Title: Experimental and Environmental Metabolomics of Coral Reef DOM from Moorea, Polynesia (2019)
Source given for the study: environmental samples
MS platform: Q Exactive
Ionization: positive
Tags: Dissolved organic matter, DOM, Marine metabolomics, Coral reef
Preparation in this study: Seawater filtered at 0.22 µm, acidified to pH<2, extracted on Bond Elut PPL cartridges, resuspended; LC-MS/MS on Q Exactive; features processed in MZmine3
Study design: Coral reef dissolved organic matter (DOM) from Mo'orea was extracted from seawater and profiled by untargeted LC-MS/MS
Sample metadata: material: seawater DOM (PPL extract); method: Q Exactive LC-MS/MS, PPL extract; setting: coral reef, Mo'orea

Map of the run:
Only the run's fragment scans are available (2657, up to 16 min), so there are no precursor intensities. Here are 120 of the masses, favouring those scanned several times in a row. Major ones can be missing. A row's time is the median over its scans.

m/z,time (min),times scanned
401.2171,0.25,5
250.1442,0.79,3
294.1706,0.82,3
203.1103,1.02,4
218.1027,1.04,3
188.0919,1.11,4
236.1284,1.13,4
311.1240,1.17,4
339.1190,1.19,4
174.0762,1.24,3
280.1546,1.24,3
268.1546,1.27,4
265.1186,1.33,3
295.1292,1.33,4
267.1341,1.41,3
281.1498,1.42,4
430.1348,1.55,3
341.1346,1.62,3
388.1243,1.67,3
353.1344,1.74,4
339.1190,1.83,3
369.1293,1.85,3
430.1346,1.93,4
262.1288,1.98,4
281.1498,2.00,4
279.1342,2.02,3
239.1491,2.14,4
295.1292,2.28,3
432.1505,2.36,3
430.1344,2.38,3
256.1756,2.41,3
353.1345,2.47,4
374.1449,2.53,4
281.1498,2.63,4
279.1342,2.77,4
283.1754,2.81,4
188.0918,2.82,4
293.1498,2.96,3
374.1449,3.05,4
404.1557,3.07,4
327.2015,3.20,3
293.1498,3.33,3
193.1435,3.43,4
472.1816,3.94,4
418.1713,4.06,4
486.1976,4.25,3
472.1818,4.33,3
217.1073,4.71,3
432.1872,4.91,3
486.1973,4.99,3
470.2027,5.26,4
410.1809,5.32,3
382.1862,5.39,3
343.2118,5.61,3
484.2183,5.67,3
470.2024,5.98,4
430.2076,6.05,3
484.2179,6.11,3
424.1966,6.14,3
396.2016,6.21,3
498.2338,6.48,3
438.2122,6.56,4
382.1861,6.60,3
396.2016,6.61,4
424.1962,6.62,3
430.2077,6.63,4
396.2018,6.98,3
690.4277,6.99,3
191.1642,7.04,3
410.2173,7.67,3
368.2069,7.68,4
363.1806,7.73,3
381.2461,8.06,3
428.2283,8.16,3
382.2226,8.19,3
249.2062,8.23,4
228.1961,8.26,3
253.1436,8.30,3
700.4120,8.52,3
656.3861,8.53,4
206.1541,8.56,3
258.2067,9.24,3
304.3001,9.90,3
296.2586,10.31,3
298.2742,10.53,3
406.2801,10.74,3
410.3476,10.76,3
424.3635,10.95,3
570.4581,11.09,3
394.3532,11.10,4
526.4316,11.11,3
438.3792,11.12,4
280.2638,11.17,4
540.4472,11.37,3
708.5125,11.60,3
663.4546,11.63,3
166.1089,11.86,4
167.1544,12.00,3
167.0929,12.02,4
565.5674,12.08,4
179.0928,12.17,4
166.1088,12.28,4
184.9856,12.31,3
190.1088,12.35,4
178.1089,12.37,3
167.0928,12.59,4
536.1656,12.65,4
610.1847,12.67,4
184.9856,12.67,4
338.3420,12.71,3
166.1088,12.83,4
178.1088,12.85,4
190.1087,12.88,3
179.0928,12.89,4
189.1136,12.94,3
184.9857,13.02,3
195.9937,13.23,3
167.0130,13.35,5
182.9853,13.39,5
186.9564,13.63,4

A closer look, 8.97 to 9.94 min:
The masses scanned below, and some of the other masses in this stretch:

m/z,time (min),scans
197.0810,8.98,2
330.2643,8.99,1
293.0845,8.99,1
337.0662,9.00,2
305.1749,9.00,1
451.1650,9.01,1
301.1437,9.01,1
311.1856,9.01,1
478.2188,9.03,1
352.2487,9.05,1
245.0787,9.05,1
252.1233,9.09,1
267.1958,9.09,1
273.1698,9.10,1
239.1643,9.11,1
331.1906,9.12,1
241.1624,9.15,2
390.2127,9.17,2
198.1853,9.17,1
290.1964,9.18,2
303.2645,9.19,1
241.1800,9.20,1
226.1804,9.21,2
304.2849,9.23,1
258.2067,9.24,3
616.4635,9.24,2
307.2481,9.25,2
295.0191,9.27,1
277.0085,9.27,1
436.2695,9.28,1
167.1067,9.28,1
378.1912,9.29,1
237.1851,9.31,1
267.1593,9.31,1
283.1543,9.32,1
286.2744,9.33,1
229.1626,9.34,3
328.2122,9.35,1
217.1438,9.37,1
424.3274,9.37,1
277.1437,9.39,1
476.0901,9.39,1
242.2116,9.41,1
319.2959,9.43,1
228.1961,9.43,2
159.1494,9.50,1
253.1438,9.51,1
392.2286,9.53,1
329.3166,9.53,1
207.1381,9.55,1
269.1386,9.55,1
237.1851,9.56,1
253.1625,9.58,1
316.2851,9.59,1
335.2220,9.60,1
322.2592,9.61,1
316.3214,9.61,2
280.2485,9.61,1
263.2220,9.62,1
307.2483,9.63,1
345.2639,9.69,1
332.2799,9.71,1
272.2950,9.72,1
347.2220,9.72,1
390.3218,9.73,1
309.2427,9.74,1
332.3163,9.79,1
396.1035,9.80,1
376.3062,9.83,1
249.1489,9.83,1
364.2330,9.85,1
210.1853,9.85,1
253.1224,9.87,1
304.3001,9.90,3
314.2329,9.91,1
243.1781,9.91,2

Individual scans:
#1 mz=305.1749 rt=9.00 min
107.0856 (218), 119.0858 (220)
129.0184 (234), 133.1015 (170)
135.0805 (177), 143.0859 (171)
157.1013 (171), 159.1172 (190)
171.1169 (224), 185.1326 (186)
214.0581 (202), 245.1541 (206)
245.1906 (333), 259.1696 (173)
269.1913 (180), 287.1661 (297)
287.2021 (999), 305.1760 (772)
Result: Composition C18H25O4+; not identified further.
Peaks: m/z 107.0856 C8H11+ | m/z 119.0858 C9H11+ | m/z 129.0184 C5H5O4+ | m/z 133.1015 C10H13+ | m/z 135.0805 C9H11O+ | m/z 143.0859 C11H11+ | m/z 157.1013 C12H13+ | m/z 159.1172 C12H15+ | m/z 171.1169 C13H15+ | m/z 185.1326 C14H17+ | m/z 245.1541 C16H21O2+ (loss of C2H4O2) | m/z 259.1696 C17H23O2+ (loss of CH2O2) | m/z 305.1760 C18H25O4+ precursor

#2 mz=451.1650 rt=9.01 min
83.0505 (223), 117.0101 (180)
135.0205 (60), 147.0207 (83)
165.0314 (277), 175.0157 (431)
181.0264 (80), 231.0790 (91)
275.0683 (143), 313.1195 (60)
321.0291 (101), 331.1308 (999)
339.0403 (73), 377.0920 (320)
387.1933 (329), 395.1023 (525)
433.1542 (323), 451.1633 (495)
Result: Ion formula probably C19H33O8P2+.
Peaks: m/z 135.0205 C4H8O3P+ | m/z 147.0207 C5H8O3P+ | m/z 165.0314 C5H10O4P+ | m/z 175.0157 C6H8O4P+ | m/z 181.0264 C5H10O5P+ | m/z 231.0790 C10H16O4P+ | m/z 313.1195 C15H22O5P+ | m/z 321.0291 C11H15O7P2+ | m/z 339.0403 C11H17O8P2+ | m/z 377.0920 C15H23O7P2+ (loss of C4H10O) | m/z 395.1023 C15H25O8P2+ (loss of C4H8) | m/z 433.1542 C19H31O7P2+ (loss of H2O) | m/z 451.1633 C19H33O8P2+ precursor

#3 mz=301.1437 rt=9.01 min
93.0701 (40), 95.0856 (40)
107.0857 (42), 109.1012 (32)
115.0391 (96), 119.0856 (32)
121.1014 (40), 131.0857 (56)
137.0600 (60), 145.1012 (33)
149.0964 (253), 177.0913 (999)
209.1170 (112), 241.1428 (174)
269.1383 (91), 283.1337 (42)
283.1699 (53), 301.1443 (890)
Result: Composition C18H21O4+; not identified further.
Peaks: m/z 107.0857 C8H11+ | m/z 115.0391 C5H7O3+ | m/z 121.1014 C9H13+ | m/z 131.0857 C10H11+ | m/z 137.0600 C8H9O2+ | m/z 149.0964 C10H13O+ | m/z 177.0913 C11H13O2+ | m/z 209.1170 C12H17O3+ (loss of C6H4O) | m/z 283.1337 C18H19O3+ (loss of H2O) | m/z 301.1443 C18H21O4+ precursor

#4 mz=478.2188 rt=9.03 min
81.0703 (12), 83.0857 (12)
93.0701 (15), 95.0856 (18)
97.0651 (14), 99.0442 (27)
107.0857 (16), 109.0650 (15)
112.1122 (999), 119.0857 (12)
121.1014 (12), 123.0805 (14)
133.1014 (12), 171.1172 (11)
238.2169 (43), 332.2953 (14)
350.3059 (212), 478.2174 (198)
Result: Ion formula probably C26H33NNaO6+. Another ion of the same compound would help confirm this.
Peaks: m/z 112.1122 C7H14N+ | m/z 238.2169 C15H28NO+ | m/z 478.2174 C26H33NNaO6+ precursor

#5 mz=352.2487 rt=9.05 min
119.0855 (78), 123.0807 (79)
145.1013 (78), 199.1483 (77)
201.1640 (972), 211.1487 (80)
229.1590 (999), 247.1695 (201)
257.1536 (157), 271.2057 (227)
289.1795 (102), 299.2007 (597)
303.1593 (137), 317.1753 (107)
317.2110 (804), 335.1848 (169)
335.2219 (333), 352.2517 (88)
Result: Likely formula C20H30O4 ([M+NH4]+, ion C20H34NO4+).
Peaks: m/z 119.0855 C9H11+ | m/z 123.0807 C8H11O+ | m/z 145.1013 C11H13+ | m/z 201.1640 C15H21+ | m/z 247.1695 C16H23O2+ | m/z 257.1536 C17H21O2+ | m/z 271.2057 C19H27O+ | m/z 289.1795 C18H25O3+ | m/z 299.2007 C20H27O2+ (loss of 2 H2O + NH3) | m/z 317.2110 C20H29O3+ (loss of H2O + NH3) | m/z 335.2219 C20H31O4+ (loss of NH3) | m/z 352.2517 C20H34NO4+ precursor

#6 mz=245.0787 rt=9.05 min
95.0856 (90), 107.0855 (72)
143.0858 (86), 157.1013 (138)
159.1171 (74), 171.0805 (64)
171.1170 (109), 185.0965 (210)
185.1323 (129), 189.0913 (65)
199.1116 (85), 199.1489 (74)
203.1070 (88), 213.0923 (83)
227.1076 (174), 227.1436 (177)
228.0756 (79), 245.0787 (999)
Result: Ion formula probably C12H14NaO4+.
Peaks: m/z 95.0856 C7H11+ | m/z 107.0855 C8H11+ | m/z 143.0858 C11H11+ | m/z 171.0805 C12H11O+ | m/z 228.0756 C12H13NaO3+• | m/z 245.0787 C12H14NaO4+ precursor

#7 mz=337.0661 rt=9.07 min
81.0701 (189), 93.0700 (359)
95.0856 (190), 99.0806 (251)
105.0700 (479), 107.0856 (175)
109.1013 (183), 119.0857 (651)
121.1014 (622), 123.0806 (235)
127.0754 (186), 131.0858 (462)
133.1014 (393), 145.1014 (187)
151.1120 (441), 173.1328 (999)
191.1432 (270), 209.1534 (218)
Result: Low-mass fragments fit 133.1014 C10H13+, 131.0858 C10H11+, 127.0754 C7H11O2+, 123.0806 C8H11O+, 121.1014 C9H13+, 119.0857 C9H11+, 109.1013 C8H13+, 107.0856 C8H11+, 105.0700 C8H9+, 99.0806 C6H11O+, 95.0856 C7H11+, 93.0700 C7H9+, 81.0701 C6H9+. Formula candidates: C17H18ClO3S+, score 0.08. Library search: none.

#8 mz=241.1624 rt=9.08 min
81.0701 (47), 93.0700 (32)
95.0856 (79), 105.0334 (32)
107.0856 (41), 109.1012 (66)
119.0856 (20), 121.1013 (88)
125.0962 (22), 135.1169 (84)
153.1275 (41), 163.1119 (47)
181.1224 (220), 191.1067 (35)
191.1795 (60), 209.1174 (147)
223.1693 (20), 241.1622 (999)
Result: Likely formula C14H24OS ([M+H]+, ion C14H25OS+). This scan alone may not settle the call.
Peaks: m/z 81.0701 C6H9+ | m/z 93.0700 C7H9+ | m/z 95.0856 C7H11+ | m/z 107.0856 C8H11+ | m/z 109.1012 C8H13+ | m/z 119.0856 C9H11+ | m/z 121.1013 C9H13+ | m/z 125.0962 C8H13O+ | m/z 135.1169 C10H15+ | m/z 153.1275 C10H17O+ (loss of C4H8S) | m/z 163.1119 C11H15O+ | m/z 191.1795 C14H23+ (loss of H2OS) | m/z 241.1622 C14H25OS+ precursor

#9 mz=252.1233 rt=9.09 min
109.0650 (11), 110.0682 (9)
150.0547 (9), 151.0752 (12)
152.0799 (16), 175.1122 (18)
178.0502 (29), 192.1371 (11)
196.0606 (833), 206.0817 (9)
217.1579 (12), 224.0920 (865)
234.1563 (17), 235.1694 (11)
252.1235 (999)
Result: Likely CCOC(=O)c1cc(C(=O)OCC)c(C)nc1C (C13H17NO4, [M+H]+).
Peaks: m/z 196.0606 C9H10NO4+ (loss of C4H8) | m/z 224.0920 C11H14NO4+ (loss of C2H4) | m/z 252.1235 C13H18NO4+ precursor
Chance of each structure for C13H17NO4 [M+H]+: CCOC(=O)c1cc(C(=O)OCC)c(C)nc1C 73% | diethyl 2-ethylpyridine-3,5-dicarboxylate, CCOC(=O)c1cnc(CC)c(C(=O)OCC)c1 8% | something else 19%

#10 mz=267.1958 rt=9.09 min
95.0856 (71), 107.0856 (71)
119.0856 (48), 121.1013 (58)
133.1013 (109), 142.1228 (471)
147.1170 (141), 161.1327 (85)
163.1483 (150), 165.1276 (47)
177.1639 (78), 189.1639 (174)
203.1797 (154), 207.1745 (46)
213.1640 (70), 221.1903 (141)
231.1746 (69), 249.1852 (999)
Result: Likely formula C16H26O3 ([M+H]+, ion C16H27O3+).
Peaks: m/z 95.0856 C7H11+ | m/z 107.0856 C8H11+ | m/z 119.0856 C9H11+ | m/z 121.1013 C9H13+ | m/z 133.1013 C10H13+ | m/z 147.1170 C11H15+ | m/z 161.1327 C12H17+ | m/z 163.1483 C12H19+ | m/z 165.1276 C11H17O+ | m/z 177.1639 C13H21+ (loss of C3H6O3) | m/z 189.1639 C14H21+ (loss of C2H6O3) | m/z 203.1797 C15H23+ (loss of CH2O2 + H2O) | m/z 207.1745 C14H23O+ (loss of C2H4O2) | m/z 213.1640 C16H21+ (loss of 3 H2O) | m/z 221.1903 C15H25O+ (loss of CH2O2) | m/z 231.1746 C16H23O+ (loss of 2 H2O) | m/z 249.1852 C16H25O2+ (loss of H2O)

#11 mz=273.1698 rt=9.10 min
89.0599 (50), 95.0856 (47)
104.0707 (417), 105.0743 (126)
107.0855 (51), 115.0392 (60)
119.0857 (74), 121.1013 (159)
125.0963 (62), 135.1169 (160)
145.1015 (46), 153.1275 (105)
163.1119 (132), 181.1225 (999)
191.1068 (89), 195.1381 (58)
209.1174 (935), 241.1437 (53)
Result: Likely formula C14H24O5 ([M+H]+, ion C14H25O5+).
Peaks: m/z 89.0599 C4H9O2+ | m/z 95.0856 C7H11+ | m/z 107.0855 C8H11+ | m/z 115.0392 C5H7O3+ | m/z 119.0857 C9H11+ | m/z 121.1013 C9H13+ | m/z 125.0963 C8H13O+ | m/z 135.1169 C10H15+ | m/z 145.1015 C11H13+ | m/z 153.1275 C10H17O+ | m/z 163.1119 C11H15O+ | m/z 181.1225 C11H17O2+ (loss of C3H8O3) | m/z 191.1068 C12H15O2+ | m/z 195.1381 C12H19O2+ (loss of C2H6O3) | m/z 209.1174 C12H17O3+ | m/z 241.1437 C13H21O4+ (loss of CH4O)

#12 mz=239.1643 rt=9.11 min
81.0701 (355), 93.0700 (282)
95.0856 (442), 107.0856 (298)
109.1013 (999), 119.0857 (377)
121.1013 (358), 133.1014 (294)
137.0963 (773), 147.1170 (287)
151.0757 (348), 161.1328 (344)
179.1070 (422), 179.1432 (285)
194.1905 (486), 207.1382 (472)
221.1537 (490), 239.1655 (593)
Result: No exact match. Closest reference: 5-hydroxyculmorin, CC1(C)C(O)CCC2(C)C3C(O)CC2(C)C(O)C31 ([M+H-H2O]+ 237.1849), shifted by +1.9793 (+O -CH2). (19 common, 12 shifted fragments) That gives C14H23O3+. The scaffold is a hypothesis.
Peaks: m/z 81.0701 C6H9+ | m/z 93.0700 C7H9+ | m/z 95.0856 C7H11+ | m/z 107.0856 C8H11+ | m/z 109.1013 C8H13+ | m/z 119.0857 C9H11+ | m/z 121.1013 C9H13+ | m/z 133.1014 C10H13+ | m/z 137.0963 C9H13O+ | m/z 147.1170 C11H15+ (loss of C3H8O3) | m/z 151.0757 C9H11O2+ (loss of C5H12O) | m/z 161.1328 C12H17+ (loss of C2H6O3) | m/z 179.1070 C11H15O2+ (loss of C3H8O) | m/z 179.1432 C12H19O+ (loss of C2H4O2) | m/z 221.1537 C14H21O2+ (loss of H2O) | m/z 239.1655 C14H23O3+ precursor

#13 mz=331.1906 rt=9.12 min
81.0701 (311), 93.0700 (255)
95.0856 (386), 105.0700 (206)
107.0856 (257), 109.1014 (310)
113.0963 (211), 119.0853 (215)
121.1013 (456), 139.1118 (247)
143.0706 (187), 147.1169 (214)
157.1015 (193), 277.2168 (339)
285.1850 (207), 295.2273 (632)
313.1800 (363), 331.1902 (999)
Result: Composition C20H27O4+; not identified further.
Peaks: m/z 81.0701 C6H9+ | m/z 93.0700 C7H9+ | m/z 95.0856 C7H11+ | m/z 105.0700 C8H9+ | m/z 107.0856 C8H11+ | m/z 109.1014 C8H13+ | m/z 113.0963 C7H13O+ | m/z 119.0853 C9H11+ | m/z 121.1013 C9H13+ | m/z 139.1118 C9H15O+ | m/z 143.0706 C7H11O3+ | m/z 147.1169 C11H15+ | m/z 157.1015 C12H13+ | m/z 285.1850 C19H25O2+ (loss of CH2O2) | m/z 313.1800 C20H25O3+ (loss of H2O) | m/z 331.1902 C20H27O4+ precursor

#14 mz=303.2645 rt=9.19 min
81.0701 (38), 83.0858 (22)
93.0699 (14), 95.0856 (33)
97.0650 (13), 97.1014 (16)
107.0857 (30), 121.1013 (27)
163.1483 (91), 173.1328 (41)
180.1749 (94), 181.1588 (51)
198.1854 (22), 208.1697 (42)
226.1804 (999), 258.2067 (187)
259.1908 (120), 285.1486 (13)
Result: Ion formula probably C16H35N2O3+.
Peaks: m/z 163.1483 C12H19+ | m/z 208.1697 C13H22NO+ | m/z 226.1804 C13H24NO2+ | m/z 258.2067 C14H28NO3+ (loss of C2H7N)

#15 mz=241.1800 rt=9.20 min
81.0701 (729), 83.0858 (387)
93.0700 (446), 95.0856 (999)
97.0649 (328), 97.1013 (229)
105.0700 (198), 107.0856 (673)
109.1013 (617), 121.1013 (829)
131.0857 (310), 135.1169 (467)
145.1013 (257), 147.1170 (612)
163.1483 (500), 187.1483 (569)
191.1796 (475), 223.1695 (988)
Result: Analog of FA 18:2;O; mass difference -56.0626, -C4H8. 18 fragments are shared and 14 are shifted. Likely C14H24O3, observed as [M+H]+. The link is tentative.
Peaks: m/z 81.0701 C6H9+ | m/z 83.0858 C6H11+ | m/z 93.0700 C7H9+ | m/z 95.0856 C7H11+ | m/z 97.0649 C6H9O+ | m/z 97.1013 C7H13+ | m/z 105.0700 C8H9+ | m/z 107.0856 C8H11+ | m/z 109.1013 C8H13+ | m/z 121.1013 C9H13+ | m/z 131.0857 C10H11+ | m/z 135.1169 C10H15+ | m/z 145.1013 C11H13+ | m/z 147.1170 C11H15+ | m/z 163.1483 C12H19+ (loss of C2H6O3) | m/z 187.1483 C14H19+ (loss of 3 H2O) | m/z 223.1695 C14H23O2+ (loss of H2O)

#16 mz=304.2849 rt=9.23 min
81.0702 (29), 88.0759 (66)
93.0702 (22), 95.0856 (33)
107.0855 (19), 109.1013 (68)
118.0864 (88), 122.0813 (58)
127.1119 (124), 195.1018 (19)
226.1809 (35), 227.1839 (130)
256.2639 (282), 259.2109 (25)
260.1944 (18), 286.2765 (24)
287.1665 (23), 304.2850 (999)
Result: Ion formula probably C17H38NO3+. This scan alone may not settle the call.
Peaks: m/z 81.0702 C6H9+ | m/z 88.0759 C4H10NO+ | m/z 93.0702 C7H9+ | m/z 95.0856 C7H11+ | m/z 107.0855 C8H11+ | m/z 109.1013 C8H13+ | m/z 118.0864 C5H12NO2+ | m/z 122.0813 C4H12NO3+ | m/z 127.1119 C8H15O+ | m/z 256.2639 C16H34NO+ (loss of CH4O2) | m/z 304.2850 C17H38NO3+ precursor

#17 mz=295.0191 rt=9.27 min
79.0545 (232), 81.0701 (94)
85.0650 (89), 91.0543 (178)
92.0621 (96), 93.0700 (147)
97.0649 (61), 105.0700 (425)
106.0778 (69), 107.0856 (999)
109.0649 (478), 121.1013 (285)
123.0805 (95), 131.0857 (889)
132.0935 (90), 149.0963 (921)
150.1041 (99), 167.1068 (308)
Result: Low-mass fragments fit 93.0700 C7H9+, 91.0543 C7H7+, 85.0650 C5H9O+, 81.0701 C6H9+, 79.0545 C6H7+. Often a marker: 91.0543 (benzyl or tropylium); isomers are possible. No formula scored well. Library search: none.

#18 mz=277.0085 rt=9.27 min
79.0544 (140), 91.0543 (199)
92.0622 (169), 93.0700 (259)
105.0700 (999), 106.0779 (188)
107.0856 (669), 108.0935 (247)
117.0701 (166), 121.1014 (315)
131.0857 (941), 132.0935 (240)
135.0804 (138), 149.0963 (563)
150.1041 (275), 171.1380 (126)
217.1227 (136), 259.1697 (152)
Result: No formula scored well. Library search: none.

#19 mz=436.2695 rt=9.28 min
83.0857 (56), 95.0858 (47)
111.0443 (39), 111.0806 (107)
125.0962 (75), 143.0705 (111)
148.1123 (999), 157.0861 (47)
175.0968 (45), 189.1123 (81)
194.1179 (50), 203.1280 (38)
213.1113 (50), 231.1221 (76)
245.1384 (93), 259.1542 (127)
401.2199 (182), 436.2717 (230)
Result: Ion formula probably C24H38NO6+. This scan alone may not settle the call.
Peaks: m/z 83.0857 C6H11+ | m/z 95.0858 C7H11+ | m/z 111.0806 C7H11O+ | m/z 125.0962 C8H13O+ | m/z 143.0705 C7H11O3+ | m/z 157.0861 C8H13O3+ | m/z 175.0968 C8H15O4+ | m/z 189.1123 C9H17O4+ | m/z 194.1179 C11H16NO2+ | m/z 231.1221 C11H19O5+ | m/z 245.1384 C12H21O5+ | m/z 259.1542 C13H23O5+ | m/z 436.2717 C24H38NO6+ precursor

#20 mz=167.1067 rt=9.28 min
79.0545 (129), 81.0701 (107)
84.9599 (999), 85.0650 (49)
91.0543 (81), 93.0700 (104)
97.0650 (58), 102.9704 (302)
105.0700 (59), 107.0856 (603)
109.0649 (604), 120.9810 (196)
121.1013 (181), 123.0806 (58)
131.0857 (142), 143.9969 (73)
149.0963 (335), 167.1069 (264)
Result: Composition C10H15O2+; not identified further. May be an in-source fragment.
Peaks: m/z 79.0545 C6H7+ (loss of C4H8O2) | m/z 81.0701 C6H9+ (loss of C4H6O2) | m/z 85.0650 C5H9O+ (loss of C5H6O) | m/z 91.0543 C7H7+ (loss of C3H8O2) | m/z 93.0700 C7H9+ (loss of C3H6O2) | m/z 97.0650 C6H9O+ (loss of C4H6O) | m/z 105.0700 C8H9+ (loss of C2H6O2) | m/z 107.0856 C8H11+ (loss of C2H4O2) | m/z 109.0649 C7H9O+ (loss of C3H6O) | m/z 121.1013 C9H13+ (loss of CH2O2) | m/z 123.0806 C8H11O+ (loss of C2H4O) | m/z 131.0857 C10H11+ (loss of 2 H2O) | m/z 149.0963 C10H13O+ (loss of H2O) | m/z 167.1069 C10H15O2+ precursor

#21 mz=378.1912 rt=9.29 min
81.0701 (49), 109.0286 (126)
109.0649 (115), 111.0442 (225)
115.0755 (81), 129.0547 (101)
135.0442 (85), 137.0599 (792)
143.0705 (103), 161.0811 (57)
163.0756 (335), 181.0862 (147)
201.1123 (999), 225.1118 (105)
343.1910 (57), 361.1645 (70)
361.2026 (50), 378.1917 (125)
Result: [M+NH4]+ of C20H24O6; best candidate, uncertain: Dibenzo-18-crown-6, c1ccc2c(c1)OCCOCCOc1ccccc1OCCOCCO2. Class: Organooxygen compounds.
Peaks: m/z 81.0701 C6H9+ | m/z 109.0286 C6H5O2+ | m/z 109.0649 C7H9O+ | m/z 111.0442 C6H7O2+ | m/z 115.0755 C6H11O2+ | m/z 129.0547 C6H9O3+ | m/z 135.0442 C8H7O2+ | m/z 137.0599 C8H9O2+ | m/z 143.0705 C7H11O3+ | m/z 161.0811 C7H13O4+ | m/z 163.0756 C10H11O2+ | m/z 181.0862 C10H13O3+ | m/z 201.1123 C10H17O4+ | m/z 225.1118 C12H17O4+ | m/z 361.1645 C20H25O6+ (loss of NH3) | m/z 378.1917 C20H28NO6+ precursor
Chance of each structure for C20H24O6 [M+NH4]+: Dibenzo-18-crown-6, c1ccc2c(c1)OCCOCCOc1ccccc1OCCOCCO2 65% | c1ccc2c(c1)OCCOCCOCCOc1ccccc1OCCO2 7% | something else 28%

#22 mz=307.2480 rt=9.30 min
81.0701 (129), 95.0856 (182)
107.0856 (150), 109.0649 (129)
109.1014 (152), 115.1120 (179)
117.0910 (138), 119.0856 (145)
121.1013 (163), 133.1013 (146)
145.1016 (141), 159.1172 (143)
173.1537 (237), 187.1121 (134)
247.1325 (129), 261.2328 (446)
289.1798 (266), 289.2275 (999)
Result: Ion formula probably C16H35O5+. This scan alone may not settle the call.

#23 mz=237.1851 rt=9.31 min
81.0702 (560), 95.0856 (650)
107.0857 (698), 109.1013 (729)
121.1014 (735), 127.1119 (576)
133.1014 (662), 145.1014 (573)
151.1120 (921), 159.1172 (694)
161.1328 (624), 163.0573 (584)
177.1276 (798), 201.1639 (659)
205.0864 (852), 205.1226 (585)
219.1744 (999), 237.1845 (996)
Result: Likely formula C15H24O2 ([M+H]+, ion C15H25O2+).
Peaks: m/z 81.0702 C6H9+ | m/z 95.0856 C7H11+ | m/z 107.0857 C8H11+ | m/z 109.1013 C8H13+ | m/z 121.1014 C9H13+ | m/z 127.1119 C8H15O+ | m/z 133.1014 C10H13+ | m/z 151.1120 C10H15O+ (loss of C5H10O) | m/z 159.1172 C12H15+ | m/z 161.1328 C12H17+ (loss of C3H8O2) | m/z 177.1276 C12H17O+ (loss of C3H8O) | m/z 201.1639 C15H21+ (loss of 2 H2O) | m/z 219.1744 C15H23O+ (loss of H2O) | m/z 237.1845 C15H25O2+ precursor

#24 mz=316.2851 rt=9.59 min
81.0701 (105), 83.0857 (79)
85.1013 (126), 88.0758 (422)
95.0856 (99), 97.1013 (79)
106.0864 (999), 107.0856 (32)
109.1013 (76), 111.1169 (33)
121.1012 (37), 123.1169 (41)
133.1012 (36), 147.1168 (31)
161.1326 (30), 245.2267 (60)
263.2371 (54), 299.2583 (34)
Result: Level 3: related to the [M+H]+ ion of Thr-C14:0, CCCCCCCCCCCCCC(=O)NC(C(=O)O)C(C)O, with +H2 -O (-13.9793 Da). 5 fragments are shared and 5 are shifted. Formula C18H37NO3, [M+H]+. The link is tentative.
Peaks: m/z 81.0701 C6H9+ | m/z 85.1013 C6H13+ | m/z 88.0758 C4H10NO+ | m/z 95.0856 C7H11+ | m/z 97.1013 C7H13+ | m/z 106.0864 C4H12NO2+ | m/z 107.0856 C8H11+ | m/z 109.1013 C8H13+ | m/z 123.1169 C9H15+

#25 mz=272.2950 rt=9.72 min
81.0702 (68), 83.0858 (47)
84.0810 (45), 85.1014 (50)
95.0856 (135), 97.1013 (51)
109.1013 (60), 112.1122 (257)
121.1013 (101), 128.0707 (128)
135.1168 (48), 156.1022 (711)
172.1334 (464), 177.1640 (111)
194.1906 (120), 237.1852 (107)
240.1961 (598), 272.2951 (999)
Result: Composition C17H38NO+; not identified further. This scan alone may not settle the call. Much of the strong signal is not assigned to this ion.

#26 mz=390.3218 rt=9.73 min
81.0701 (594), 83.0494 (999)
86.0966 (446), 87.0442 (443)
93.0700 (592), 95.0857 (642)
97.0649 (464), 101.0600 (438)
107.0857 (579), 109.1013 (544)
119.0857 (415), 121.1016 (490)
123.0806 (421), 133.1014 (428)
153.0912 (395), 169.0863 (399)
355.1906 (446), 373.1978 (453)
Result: Ion formula probably C21H44NO5+. This scan alone may not settle the call.
Peaks: m/z 81.0701 C6H9+ | m/z 83.0494 C5H7O+ | m/z 87.0442 C4H7O2+ | m/z 93.0700 C7H9+ | m/z 95.0857 C7H11+ | m/z 97.0649 C6H9O+ | m/z 101.0600 C5H9O2+ | m/z 107.0857 C8H11+ | m/z 109.1013 C8H13+ | m/z 119.0857 C9H11+ | m/z 121.1016 C9H13+ | m/z 123.0806 C8H11O+ | m/z 133.1014 C10H13+ | m/z 153.0912 C9H13O2+ | m/z 169.0863 C9H13O3+

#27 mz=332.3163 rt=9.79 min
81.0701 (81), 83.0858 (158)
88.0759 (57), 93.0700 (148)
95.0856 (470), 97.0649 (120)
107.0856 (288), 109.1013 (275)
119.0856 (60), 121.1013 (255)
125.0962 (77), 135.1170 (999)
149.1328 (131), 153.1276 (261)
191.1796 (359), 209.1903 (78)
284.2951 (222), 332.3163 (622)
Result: Ion formula probably C19H42NO3+. This scan alone may not settle the call.
Peaks: m/z 81.0701 C6H9+ | m/z 83.0858 C6H11+ | m/z 88.0759 C4H10NO+ | m/z 93.0700 C7H9+ | m/z 95.0856 C7H11+ | m/z 97.0649 C6H9O+ | m/z 107.0856 C8H11+ | m/z 109.1013 C8H13+ | m/z 119.0856 C9H11+ | m/z 121.1013 C9H13+ | m/z 125.0962 C8H13O+ | m/z 135.1170 C10H15+ | m/z 149.1328 C11H17+ | m/z 153.1276 C10H17O+ | m/z 284.2951 C18H38NO+ (loss of CH4O2) | m/z 332.3163 C19H42NO3+ precursor

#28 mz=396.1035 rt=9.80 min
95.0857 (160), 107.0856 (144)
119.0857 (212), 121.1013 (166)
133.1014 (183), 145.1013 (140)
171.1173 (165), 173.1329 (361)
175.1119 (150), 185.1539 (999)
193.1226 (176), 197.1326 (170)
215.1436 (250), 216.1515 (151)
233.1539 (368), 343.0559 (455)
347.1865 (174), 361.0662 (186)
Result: Precursor loses H2O + NH3 to 361.0662. Low-mass fragments fit 173.1329 C13H17+, 171.1173 C13H15+, 145.1013 C11H13+, 133.1014 C10H13+, 121.1013 C9H13+, 119.0857 C9H11+, 107.0856 C8H11+, 95.0857 C7H11+. Formula candidates: C19H23ClNO4S+, score 0.15. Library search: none.

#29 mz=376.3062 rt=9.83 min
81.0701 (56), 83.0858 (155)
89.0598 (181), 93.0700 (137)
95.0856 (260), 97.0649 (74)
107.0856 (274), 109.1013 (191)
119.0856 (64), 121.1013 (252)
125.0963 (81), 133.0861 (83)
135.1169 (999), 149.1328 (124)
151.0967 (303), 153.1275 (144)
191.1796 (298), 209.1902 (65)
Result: Likely formula C20H38O5 ([M+NH4]+, ion C20H42NO5+).
Peaks: m/z 81.0701 C6H9+ | m/z 83.0858 C6H11+ | m/z 93.0700 C7H9+ | m/z 95.0856 C7H11+ | m/z 97.0649 C6H9O+ | m/z 107.0856 C8H11+ | m/z 109.1013 C8H13+ | m/z 119.0856 C9H11+ | m/z 121.1013 C9H13+ | m/z 125.0963 C8H13O+ | m/z 135.1169 C10H15+ | m/z 149.1328 C11H17+ | m/z 151.0967 C6H15O4+ | m/z 153.1275 C10H17O+ | m/z 191.1796 C14H23+

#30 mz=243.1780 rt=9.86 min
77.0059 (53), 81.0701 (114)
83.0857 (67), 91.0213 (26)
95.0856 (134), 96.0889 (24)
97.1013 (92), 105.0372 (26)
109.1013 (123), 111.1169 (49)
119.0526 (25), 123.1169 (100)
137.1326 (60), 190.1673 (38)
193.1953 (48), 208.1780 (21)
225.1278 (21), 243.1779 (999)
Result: Likely formula C14H26OS ([M+H]+, ion C14H27OS+).
Peaks: m/z 77.0059 C2H5OS+ | m/z 81.0701 C6H9+ | m/z 83.0857 C6H11+ | m/z 91.0213 C3H7OS+ | m/z 95.0856 C7H11+ | m/z 97.1013 C7H13+ | m/z 105.0372 C4H9OS+ | m/z 109.1013 C8H13+ | m/z 111.1169 C8H15+ | m/z 119.0526 C5H11OS+ | m/z 123.1169 C9H15+ | m/z 137.1326 C10H17+ | m/z 193.1953 C14H25+ (loss of H2OS) | m/z 243.1779 C14H27OS+ precursor

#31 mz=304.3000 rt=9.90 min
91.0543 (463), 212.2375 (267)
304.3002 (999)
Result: Benzododecinium, CCCCCCCCCCCC[N+](C)(C)Cc1ccccc1 or a close isomer (C21H38N, [M]+). Class: Benzene and substituted derivatives.
Peaks: m/z 91.0543 C7H7+ | m/z 212.2375 C14H30N+ (loss of C7H8) | m/z 304.3002 C21H38N+ precursor

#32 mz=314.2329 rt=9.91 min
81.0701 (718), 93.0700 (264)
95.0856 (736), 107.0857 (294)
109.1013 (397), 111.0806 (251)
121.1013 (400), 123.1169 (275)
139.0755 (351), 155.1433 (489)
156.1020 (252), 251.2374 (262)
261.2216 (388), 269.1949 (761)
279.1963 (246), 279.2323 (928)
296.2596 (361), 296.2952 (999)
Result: Composition C17H32NO4+; not identified further.
Peaks: m/z 81.0701 C6H9+ | m/z 93.0700 C7H9+ | m/z 95.0856 C7H11+ | m/z 107.0857 C8H11+ | m/z 109.1013 C8H13+ | m/z 111.0806 C7H11O+ | m/z 121.1013 C9H13+ | m/z 123.1169 C9H15+ | m/z 139.0755 C8H11O2+ | m/z 155.1433 C10H19O+ | m/z 156.1020 C8H14NO2+ | m/z 279.1963 C17H27O3+ (loss of H2O + NH3)

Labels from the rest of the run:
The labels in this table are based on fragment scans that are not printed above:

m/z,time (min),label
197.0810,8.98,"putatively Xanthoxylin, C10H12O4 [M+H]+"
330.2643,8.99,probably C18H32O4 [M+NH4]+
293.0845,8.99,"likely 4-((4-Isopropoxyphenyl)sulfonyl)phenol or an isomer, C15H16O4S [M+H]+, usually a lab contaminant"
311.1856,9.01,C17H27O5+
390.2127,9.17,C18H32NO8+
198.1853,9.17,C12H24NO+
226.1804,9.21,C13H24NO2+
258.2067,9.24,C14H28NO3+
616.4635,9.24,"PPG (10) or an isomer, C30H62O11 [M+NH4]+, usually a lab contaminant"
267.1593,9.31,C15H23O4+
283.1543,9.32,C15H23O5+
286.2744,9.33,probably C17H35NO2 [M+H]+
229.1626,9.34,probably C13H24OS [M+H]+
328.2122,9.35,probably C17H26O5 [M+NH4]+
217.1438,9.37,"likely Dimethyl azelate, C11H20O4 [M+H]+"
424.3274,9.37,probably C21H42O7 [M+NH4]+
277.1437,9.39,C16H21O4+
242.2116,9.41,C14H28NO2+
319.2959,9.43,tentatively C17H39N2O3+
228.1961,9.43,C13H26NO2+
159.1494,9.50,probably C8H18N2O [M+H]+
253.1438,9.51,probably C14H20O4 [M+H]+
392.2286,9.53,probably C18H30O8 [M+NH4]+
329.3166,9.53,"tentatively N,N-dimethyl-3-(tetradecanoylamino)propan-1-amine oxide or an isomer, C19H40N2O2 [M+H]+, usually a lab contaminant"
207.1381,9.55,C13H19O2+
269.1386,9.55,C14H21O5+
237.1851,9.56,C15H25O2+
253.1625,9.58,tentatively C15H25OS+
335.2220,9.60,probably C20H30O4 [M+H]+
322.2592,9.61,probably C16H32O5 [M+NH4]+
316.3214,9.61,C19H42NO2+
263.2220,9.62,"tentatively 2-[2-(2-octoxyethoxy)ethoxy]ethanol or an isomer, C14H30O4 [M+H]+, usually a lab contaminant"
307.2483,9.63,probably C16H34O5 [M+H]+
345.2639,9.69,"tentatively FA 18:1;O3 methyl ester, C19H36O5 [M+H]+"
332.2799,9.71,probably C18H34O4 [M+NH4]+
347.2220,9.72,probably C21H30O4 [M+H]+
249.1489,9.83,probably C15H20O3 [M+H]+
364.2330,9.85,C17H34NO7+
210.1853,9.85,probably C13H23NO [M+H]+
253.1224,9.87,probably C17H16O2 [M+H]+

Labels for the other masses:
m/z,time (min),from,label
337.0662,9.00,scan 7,no label
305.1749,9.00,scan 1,C18H25O4+
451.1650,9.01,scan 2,tentatively C19H33O8P2+
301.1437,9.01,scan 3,C18H21O4+
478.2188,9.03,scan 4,tentatively C26H33NNaO6+
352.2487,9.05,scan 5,probably C20H30O4 [M+NH4]+
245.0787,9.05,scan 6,tentatively C12H14NaO4+
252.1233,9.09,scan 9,"likely CCOC(=O)c1cc(C(=O)OCC)c(C)nc1C, C13H17NO4 [M+H]+"
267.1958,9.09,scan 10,probably C16H26O3 [M+H]+
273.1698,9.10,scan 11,probably C14H24O5 [M+H]+
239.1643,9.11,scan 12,C14H23O3+
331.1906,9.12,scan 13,C20H27O4+
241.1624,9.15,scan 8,probably C14H24OS [M+H]+
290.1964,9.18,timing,probably [M+NH4]+ of the molecule that gives 273.1698 (C14H24O5)
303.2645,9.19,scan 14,tentatively C16H35N2O3+
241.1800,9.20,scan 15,probably C14H24O3 [M+H]+
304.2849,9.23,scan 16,tentatively C17H38NO3+
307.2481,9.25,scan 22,tentatively C16H35O5+
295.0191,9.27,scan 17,no label
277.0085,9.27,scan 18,no label
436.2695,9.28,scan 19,tentatively C24H38NO6+
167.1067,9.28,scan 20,C10H15O2+
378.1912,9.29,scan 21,"tentatively Dibenzo-18-crown-6, C20H24O6 [M+NH4]+, usually a lab contaminant"
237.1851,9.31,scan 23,probably C15H24O2 [M+H]+
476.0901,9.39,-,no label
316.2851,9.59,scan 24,probably C18H37NO3 [M+H]+
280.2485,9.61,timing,"probably [M+NH4]+ of the molecule that gives 263.2220 (tentatively 2-[2-(2-octoxyethoxy)ethoxy]ethanol or an isomer), usually a lab contaminant"
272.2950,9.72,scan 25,probably C17H38NO+ (the spectrum may be mixed)
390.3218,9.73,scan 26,tentatively C21H44NO5+
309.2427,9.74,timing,probably [M+H-2H2O]+ of the molecule that gives 345.2639 (tentatively FA 18:1;O3 methyl ester)
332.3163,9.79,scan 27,tentatively C19H42NO3+
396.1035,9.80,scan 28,no label
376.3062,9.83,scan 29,probably C20H38O5 [M+NH4]+
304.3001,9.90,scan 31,"Benzododecinium or an isomer, C21H38N [M]+, usually a lab contaminant"
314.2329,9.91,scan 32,C17H32NO4+
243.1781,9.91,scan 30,probably C14H26OS [M+H]+

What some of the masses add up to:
- At 9.10 min, 2 masses probably come from one molecule, C14H24O5: 273.1698 [M+H]+ and 290.1964 [M+NH4]+.
- At 9.62 min, 2 masses probably come from one molecule, tentatively 2-[2-(2-octoxyethoxy)ethoxy]ethanol or an isomer (C14H30O4), usually a lab contaminant: 263.2220 [M+H]+ and 280.2485 [M+NH4]+.
- At 9.69 min, 2 masses probably come from one molecule, tentatively FA 18:1;O3 methyl ester (C19H36O5): 345.2639 [M+H]+ and 309.2427 [M+H-2H2O]+.